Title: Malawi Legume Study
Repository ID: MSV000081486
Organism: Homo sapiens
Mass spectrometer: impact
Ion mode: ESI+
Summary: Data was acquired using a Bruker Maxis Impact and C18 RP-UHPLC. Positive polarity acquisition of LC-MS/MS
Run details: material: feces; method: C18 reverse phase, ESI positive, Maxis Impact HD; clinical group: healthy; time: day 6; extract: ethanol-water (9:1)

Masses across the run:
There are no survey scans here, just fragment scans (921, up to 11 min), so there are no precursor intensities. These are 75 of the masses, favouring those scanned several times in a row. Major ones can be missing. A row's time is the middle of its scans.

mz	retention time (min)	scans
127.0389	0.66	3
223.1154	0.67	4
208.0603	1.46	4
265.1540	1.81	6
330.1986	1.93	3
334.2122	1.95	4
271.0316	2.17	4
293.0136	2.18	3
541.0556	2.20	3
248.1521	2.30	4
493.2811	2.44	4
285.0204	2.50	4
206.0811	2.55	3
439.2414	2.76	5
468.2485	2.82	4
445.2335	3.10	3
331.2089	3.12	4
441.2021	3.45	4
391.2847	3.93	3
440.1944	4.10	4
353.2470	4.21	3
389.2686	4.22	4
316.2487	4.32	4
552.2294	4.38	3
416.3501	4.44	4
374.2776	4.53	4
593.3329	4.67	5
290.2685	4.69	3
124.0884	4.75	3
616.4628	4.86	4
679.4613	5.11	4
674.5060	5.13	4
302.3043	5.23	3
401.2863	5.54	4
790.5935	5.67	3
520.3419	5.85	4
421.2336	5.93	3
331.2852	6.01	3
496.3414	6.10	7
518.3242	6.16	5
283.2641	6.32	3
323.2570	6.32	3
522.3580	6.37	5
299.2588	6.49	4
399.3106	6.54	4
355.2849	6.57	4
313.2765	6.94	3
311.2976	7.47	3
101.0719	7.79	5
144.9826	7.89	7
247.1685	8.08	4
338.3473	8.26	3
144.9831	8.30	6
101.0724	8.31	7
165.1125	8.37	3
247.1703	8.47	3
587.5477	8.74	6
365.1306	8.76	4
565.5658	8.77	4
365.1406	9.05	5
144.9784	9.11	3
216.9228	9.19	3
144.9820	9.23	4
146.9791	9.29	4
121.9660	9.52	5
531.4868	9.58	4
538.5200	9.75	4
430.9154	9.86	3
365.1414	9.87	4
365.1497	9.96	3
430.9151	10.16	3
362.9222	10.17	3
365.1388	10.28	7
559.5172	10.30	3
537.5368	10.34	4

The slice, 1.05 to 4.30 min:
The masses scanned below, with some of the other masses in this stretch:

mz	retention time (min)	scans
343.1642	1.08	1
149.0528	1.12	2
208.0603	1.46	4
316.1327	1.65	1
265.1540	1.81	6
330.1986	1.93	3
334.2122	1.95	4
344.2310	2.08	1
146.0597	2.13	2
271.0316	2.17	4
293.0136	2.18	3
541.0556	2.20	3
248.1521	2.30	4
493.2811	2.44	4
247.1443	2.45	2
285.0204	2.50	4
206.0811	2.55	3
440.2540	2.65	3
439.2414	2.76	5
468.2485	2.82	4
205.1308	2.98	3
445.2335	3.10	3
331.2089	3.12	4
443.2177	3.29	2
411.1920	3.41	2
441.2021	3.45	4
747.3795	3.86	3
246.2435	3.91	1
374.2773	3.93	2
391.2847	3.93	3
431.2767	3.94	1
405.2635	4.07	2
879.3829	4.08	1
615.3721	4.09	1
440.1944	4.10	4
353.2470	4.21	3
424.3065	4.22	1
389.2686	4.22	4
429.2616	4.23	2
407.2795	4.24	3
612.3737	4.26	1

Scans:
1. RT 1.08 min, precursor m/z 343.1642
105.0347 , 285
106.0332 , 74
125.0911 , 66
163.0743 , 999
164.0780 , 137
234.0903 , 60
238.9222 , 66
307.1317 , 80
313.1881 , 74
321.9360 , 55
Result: Ranked ion formulas (unconfirmed): C19H23N2O4+, score 0.23. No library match.

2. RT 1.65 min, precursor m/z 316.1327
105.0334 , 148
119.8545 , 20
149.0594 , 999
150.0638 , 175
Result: Ranked ion formulas (unconfirmed): C13H22N3O4S+, score 0.24. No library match.

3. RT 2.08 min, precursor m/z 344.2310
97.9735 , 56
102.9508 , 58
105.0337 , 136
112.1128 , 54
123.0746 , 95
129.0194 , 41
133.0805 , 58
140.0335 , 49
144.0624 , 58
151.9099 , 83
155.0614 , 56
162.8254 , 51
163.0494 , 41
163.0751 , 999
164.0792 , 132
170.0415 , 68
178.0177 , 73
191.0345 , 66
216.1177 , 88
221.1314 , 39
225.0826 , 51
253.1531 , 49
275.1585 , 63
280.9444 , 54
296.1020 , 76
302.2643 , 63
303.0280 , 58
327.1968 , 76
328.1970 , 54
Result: Likely heptaethylene glycol, OCCOCCOCCOCCOCCOCCOCCO (C14H30O8, [M+NH4]+). A better scan would help confirm this. Estimated probability 0.75.
Annotated peaks:
328.1970: C13H30NO8+
163.0751: C10H11O2+
129.0194: C5H5O4+
105.0337: C7H5O+
Candidates for C14H30O8 [M+NH4]+, with the chance of each:
heptaethylene glycol, OCCOCCOCCOCCOCCOCCOCCO, p=75%
not listed, p=25%

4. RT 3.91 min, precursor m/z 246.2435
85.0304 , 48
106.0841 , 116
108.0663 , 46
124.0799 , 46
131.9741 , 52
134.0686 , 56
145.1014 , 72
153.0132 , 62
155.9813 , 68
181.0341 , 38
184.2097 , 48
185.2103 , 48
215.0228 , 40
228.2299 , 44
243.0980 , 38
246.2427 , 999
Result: Composition C14H32NO2+; not identified further. A better scan would help confirm this.

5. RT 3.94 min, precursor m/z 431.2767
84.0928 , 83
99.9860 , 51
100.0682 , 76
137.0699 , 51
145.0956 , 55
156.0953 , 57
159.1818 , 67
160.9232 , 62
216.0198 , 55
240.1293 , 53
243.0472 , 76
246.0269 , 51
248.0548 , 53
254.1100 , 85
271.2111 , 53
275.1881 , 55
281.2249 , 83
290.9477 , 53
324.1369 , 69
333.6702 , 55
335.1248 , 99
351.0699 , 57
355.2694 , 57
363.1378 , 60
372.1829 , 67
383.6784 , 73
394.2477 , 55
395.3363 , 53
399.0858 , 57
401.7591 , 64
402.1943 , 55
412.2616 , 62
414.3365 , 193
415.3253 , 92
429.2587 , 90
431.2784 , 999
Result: Best ion formula, uncertain: C24H40NaO5+. A better scan would help confirm this.

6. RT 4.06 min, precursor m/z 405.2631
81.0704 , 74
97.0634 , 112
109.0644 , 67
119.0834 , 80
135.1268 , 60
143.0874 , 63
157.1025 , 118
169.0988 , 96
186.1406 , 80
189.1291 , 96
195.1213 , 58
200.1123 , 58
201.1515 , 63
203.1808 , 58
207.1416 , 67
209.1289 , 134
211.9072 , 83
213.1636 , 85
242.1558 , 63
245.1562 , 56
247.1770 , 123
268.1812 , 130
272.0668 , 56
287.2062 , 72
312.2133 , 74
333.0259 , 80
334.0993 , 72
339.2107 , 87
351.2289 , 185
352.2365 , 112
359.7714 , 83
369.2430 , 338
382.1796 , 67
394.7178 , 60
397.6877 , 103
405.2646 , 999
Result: Best ion formula, uncertain: C24H37O5+.

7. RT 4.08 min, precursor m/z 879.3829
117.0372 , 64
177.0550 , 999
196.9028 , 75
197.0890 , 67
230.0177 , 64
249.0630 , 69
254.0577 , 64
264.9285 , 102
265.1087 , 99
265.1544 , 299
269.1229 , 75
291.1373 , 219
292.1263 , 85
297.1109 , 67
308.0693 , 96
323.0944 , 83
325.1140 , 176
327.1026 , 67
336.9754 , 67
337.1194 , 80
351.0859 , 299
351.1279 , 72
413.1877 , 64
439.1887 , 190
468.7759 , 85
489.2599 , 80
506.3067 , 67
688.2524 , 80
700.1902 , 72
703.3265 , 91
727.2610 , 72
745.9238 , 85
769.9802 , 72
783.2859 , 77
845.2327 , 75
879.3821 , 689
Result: Likely formula C48H54N4O12 ([M+H]+, ion C48H55N4O12+). A better scan would help confirm this. Estimated probability 0.78.
Annotated peaks:
879.3821: C48H55N4O12+ (precursor)
727.2610: C38H39N4O11+
291.1373: C20H19O2+
265.1544: C14H21N2O3+
249.0630: C10H9N4O4+
197.0890: C4H13N4O5+
177.0550: C10H9O3+

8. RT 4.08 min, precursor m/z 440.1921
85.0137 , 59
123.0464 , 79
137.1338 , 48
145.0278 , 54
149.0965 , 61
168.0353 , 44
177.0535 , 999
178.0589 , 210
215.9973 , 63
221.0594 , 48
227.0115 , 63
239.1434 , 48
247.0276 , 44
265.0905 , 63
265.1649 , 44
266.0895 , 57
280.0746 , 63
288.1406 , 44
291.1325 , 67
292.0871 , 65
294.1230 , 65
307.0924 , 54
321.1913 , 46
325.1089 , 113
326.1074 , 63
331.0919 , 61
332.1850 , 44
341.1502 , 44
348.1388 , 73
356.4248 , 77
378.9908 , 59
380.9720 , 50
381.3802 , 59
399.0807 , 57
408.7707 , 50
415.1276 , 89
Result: Best ion formula, uncertain: C21H30NO9+. Estimated probability 0.52.
Annotated peaks:
332.1850: C19H26NO4+
325.1089: C19H17O5+
288.1406: C20H18NO+
265.1649: C12H25O6+
265.0905: C10H17O8+
239.1434: C17H19O+
221.0594: C15H9O2+
177.0535: C10H9O3+
149.0965: C10H13O+
145.0278: C9H5O2+
137.1338: C10H17+

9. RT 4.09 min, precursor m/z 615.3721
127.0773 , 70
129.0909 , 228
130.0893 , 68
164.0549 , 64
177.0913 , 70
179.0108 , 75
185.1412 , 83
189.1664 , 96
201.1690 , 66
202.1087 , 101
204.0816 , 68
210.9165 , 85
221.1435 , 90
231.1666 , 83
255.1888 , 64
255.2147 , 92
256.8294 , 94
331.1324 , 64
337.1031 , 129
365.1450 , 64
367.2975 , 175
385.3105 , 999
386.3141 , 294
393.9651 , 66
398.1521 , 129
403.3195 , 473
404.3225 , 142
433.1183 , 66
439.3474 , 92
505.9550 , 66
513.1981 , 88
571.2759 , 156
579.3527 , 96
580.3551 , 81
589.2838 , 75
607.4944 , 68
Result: Likely formula C32H54O11 ([M+H]+, ion C32H55O11+). Estimated probability 0.76.
Annotated peaks:
579.3527: C32H51O9+
403.3195: C26H43O3+
385.3105: C26H41O2+
365.1450: C15H25O10+
331.1324: C22H19O3+
177.0913: C11H13O2+
129.0909: C7H13O2+

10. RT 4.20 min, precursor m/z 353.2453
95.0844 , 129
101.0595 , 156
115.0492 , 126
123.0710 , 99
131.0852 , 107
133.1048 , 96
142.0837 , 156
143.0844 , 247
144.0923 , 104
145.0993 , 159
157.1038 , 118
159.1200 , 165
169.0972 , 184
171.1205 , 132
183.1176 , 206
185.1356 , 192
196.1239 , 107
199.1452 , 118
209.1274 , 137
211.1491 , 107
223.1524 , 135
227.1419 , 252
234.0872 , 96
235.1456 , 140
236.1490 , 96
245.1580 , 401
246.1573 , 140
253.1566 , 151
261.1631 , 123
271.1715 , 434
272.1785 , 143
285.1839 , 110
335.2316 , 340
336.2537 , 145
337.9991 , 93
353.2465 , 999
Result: Best ion formula, uncertain: C24H33O2+. A better scan would help confirm this.

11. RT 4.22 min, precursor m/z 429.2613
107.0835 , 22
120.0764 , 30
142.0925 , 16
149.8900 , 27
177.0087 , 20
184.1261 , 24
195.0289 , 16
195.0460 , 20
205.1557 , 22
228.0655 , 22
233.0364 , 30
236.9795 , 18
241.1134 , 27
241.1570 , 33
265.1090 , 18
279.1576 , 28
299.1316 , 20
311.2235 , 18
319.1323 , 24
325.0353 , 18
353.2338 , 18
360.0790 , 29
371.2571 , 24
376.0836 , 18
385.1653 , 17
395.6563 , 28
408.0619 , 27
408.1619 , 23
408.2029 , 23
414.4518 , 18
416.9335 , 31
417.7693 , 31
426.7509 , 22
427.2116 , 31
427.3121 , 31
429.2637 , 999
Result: Best ion formula, uncertain: C24H38NaO5+. A better scan would help confirm this.

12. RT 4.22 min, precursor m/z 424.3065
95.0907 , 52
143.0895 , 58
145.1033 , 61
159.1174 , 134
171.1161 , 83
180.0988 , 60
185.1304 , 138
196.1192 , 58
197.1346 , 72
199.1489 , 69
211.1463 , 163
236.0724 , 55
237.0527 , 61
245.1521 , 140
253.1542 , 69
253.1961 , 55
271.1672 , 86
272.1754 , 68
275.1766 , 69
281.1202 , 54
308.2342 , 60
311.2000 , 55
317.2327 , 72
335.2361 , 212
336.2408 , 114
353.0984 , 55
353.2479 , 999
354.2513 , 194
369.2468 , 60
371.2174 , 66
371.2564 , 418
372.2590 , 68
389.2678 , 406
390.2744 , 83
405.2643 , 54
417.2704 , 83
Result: Likely 7-Ketodeoxycholic acid, CC(CCC(=O)O)C1CCC2C3C(=O)CC4CC(O)CCC4(C)C3CC(O)C12C or a close isomer (C24H38O5, [M+NH4]+). Estimated probability 0.79.
Annotated peaks:
389.2678: C24H37O4+
371.2564: C24H35O3+
353.2479: C24H33O2+
335.2361: C24H31O+
317.2327: C17H33O5+
311.2000: C21H27O2+
199.1489: C15H19+
196.1192: C7H18NO5+
171.1161: C13H15+
159.1174: C12H15+
Candidates for C24H38O5 [M+NH4]+, with the chance of each:
7-Ketodeoxycholic acid, CC(CCC(=O)O)C1CCC2C3C(=O)CC4CC(O)CCC4(C)C3CC(O)C12C, p=44%
not listed, p=56%

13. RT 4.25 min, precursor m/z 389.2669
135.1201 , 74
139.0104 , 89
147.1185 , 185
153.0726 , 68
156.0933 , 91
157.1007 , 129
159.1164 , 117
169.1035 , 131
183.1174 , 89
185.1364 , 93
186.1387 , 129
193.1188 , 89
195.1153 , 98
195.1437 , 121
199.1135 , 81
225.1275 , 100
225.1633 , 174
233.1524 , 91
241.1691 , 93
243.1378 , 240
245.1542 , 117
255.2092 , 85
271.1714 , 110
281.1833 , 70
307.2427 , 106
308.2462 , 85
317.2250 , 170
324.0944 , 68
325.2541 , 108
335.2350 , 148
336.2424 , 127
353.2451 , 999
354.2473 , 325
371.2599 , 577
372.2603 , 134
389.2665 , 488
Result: Comes out with scan 12, and the two masses fit one molecule, C24H38O5, as [M+NH4]+ there and [M+H-H2O]+ here. That would make the ion C24H37O4+.
Annotated peaks:
389.2665: C24H37O4+ (precursor)
371.2599: C24H35O3+
353.2451: C24H33O2+
335.2350: C24H31O+
325.2541: C23H33O+
317.2250: C24H29+
307.2427: C23H31+
271.1714: C18H23O2+
255.2092: C19H27+
245.1542: C16H21O2+
243.1378: C16H19O2+
233.1524: C15H21O2+
225.1633: C17H21+
183.1174: C14H15+
159.1164: C12H15+
157.1007: C12H13+
Candidates for C24H36O4 [M+H]+, with the chance of each:
3,12-Diketocholanic acid, CC(CCC(=O)O)C1CCC2C3CCC4CC(=O)CCC4(C)C3CC(=O)C12C, p=20%
not listed, p=80%

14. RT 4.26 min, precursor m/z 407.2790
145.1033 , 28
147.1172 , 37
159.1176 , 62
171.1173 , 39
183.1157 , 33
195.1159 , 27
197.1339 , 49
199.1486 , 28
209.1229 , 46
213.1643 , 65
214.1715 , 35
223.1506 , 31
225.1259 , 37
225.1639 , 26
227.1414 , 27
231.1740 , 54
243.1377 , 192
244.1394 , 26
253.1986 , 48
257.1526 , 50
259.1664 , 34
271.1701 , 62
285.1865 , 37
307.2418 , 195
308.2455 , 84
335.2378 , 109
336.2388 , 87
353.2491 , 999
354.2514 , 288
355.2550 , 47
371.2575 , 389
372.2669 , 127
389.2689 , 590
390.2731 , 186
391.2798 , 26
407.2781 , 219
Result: Comes out with scan 12, and the two masses fit one molecule, C24H38O5, as [M+NH4]+ there and [M+H]+ here. From this scan alone: Tentatively 3-alpha-7-beta-12-keto, CC(CCC(=O)O)C1CCC2C3C(O)CC4CC(O)CCC4(C)C3CC(=O)C12C (C24H38O5, [M+H]+). Estimated probability 0.57. Class: Steroids and steroid derivatives.
Annotated peaks:
407.2781: C24H39O5+ (precursor)
389.2689: C24H37O4+
371.2575: C24H35O3+
353.2491: C24H33O2+
335.2378: C24H31O+
307.2418: C23H31+
231.1740: C16H23O+
213.1643: C16H21+
197.1339: C15H17+
159.1176: C12H15+
Candidates for C24H38O5 [M+H]+, with the chance of each:
3-alpha-7-beta-12-keto, CC(CCC(=O)O)C1CCC2C3C(O)CC4CC(O)CCC4(C)C3CC(=O)C12C, p=57%
3alpha,12beta-Dihydroxy-11-oxo-5beta-cholan-24-oic Acid, CC(CCC(=O)O)C1CCC2C3CCC4CC(O)CCC4(C)C3C(=O)C(O)C12C, p=5%
CC(CCC(=O)O)C1CC(=O)C2C3CCC4CC(O)CCC4(C)C3CC(O)C12C, p=4%
not listed, p=34%

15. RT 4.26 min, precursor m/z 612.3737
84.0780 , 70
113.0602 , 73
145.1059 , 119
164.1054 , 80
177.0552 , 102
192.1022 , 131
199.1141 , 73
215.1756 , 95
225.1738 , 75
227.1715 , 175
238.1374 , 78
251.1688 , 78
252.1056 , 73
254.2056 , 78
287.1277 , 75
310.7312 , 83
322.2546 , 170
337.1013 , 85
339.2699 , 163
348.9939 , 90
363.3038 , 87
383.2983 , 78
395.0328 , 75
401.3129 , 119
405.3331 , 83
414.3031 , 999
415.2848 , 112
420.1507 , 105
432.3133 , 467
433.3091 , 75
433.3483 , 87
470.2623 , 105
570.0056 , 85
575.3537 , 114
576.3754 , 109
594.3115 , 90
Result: Best ion formula, uncertain: C32H54NO10+. Estimated probability 0.76.
Annotated peaks:
433.3483: C31H45O+
433.3091: C30H41O2+
432.3133: C26H42NO4+
415.2848: C26H39O4+
414.3031: C26H40NO3+
339.2699: C24H35O+
322.2546: C23H32N+
287.1277: C17H19O4+
192.1022: C11H14NO2+
177.0552: C10H9O3+
113.0602: C6H9O2+
Candidates, with the chance of each:
CC(CCC(=O)NCC(=O)O)C1CCC2C3CCC4CC(OC5OC(CO)C(O)C(O)C5O)CCC4(C)C3CC(O)C12C as [M+H]+, p=23%
CC(CCC(=O)OCOC(=O)OC1CCC2(C)C(CCC3C2CC(O)C2(C)C(C(C)CCC(=O)O)CCC32)C1)C(=O)O as [M+NH4]+, p=3%
CC(CCC(=O)NCC(=O)O)C1CCC2C3C(O)CC4CC(OC5OC(CO)C(O)C(O)C5O)CCC4(C)C3CCC12C as [M+H]+ (in silico), p=3%
not listed, p=71%

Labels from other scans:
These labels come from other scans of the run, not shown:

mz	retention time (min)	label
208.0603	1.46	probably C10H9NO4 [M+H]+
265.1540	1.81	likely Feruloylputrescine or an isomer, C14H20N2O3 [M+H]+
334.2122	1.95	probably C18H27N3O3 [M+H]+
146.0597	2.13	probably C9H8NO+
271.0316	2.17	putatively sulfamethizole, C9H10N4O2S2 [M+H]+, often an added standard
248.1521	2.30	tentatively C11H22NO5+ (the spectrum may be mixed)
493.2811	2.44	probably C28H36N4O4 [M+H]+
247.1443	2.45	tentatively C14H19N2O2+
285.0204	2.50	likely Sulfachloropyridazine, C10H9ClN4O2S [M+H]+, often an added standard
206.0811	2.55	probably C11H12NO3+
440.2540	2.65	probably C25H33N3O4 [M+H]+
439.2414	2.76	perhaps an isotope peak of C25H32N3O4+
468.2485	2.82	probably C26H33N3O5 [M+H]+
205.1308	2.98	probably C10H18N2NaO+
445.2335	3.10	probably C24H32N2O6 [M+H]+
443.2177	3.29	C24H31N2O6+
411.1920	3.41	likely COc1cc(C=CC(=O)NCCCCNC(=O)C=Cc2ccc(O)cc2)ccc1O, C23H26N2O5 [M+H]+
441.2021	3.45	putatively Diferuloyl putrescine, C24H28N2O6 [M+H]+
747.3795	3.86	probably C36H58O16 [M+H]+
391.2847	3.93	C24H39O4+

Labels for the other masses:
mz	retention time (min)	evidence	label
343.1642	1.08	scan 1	not assigned
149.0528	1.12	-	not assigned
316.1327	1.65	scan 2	not assigned
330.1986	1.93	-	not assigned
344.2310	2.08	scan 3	likely heptaethylene glycol, C14H30O8 [M+NH4]+, usually a lab contaminant
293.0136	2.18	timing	probably [M+Na]+ of the molecule that gives 271.0316 (putatively sulfamethizole), often an added standard
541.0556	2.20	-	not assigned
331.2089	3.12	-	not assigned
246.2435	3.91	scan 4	probably C14H32NO2+
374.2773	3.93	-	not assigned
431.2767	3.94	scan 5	tentatively C24H40NaO5+
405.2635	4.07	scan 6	tentatively C24H37O5+
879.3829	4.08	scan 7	probably C48H54N4O12 [M+H]+
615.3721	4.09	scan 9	probably C32H54O11 [M+H]+
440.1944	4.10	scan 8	tentatively C21H30NO9+
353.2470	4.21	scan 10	tentatively C24H33O2+
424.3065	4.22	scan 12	likely 7-Ketodeoxycholic acid or an isomer, C24H38O5 [M+NH4]+
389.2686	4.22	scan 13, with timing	probably [M+H-H2O]+ of the molecule that gives 424.3065 (likely 7-Ketodeoxycholic acid or an isomer)
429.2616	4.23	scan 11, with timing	probably [M+Na]+ of the molecule that gives 424.3065 (likely 7-Ketodeoxycholic acid or an isomer)
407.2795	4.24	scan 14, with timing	tentatively 3-alpha-7-beta-12-keto, C24H38O5 [M+H]+, though it may just be [M+H]+ of the molecule that gives 424.3065 (likely 7-Ketodeoxycholic acid or an isomer)
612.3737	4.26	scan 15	tentatively C32H54NO10+

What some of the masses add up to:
- At 2.17 min, 2 masses probably come from one molecule, putatively sulfamethizole (C9H10N4O2S2), often an added standard: 271.0316 [M+H]+ and 293.0136 [M+Na]+.
- At 4.22 min, 3 masses probably come from one molecule, likely 7-Ketodeoxycholic acid or an isomer (C24H38O5): 424.3065 [M+NH4]+, 429.2616 [M+Na]+ and 389.2686 [M+H-H2O]+.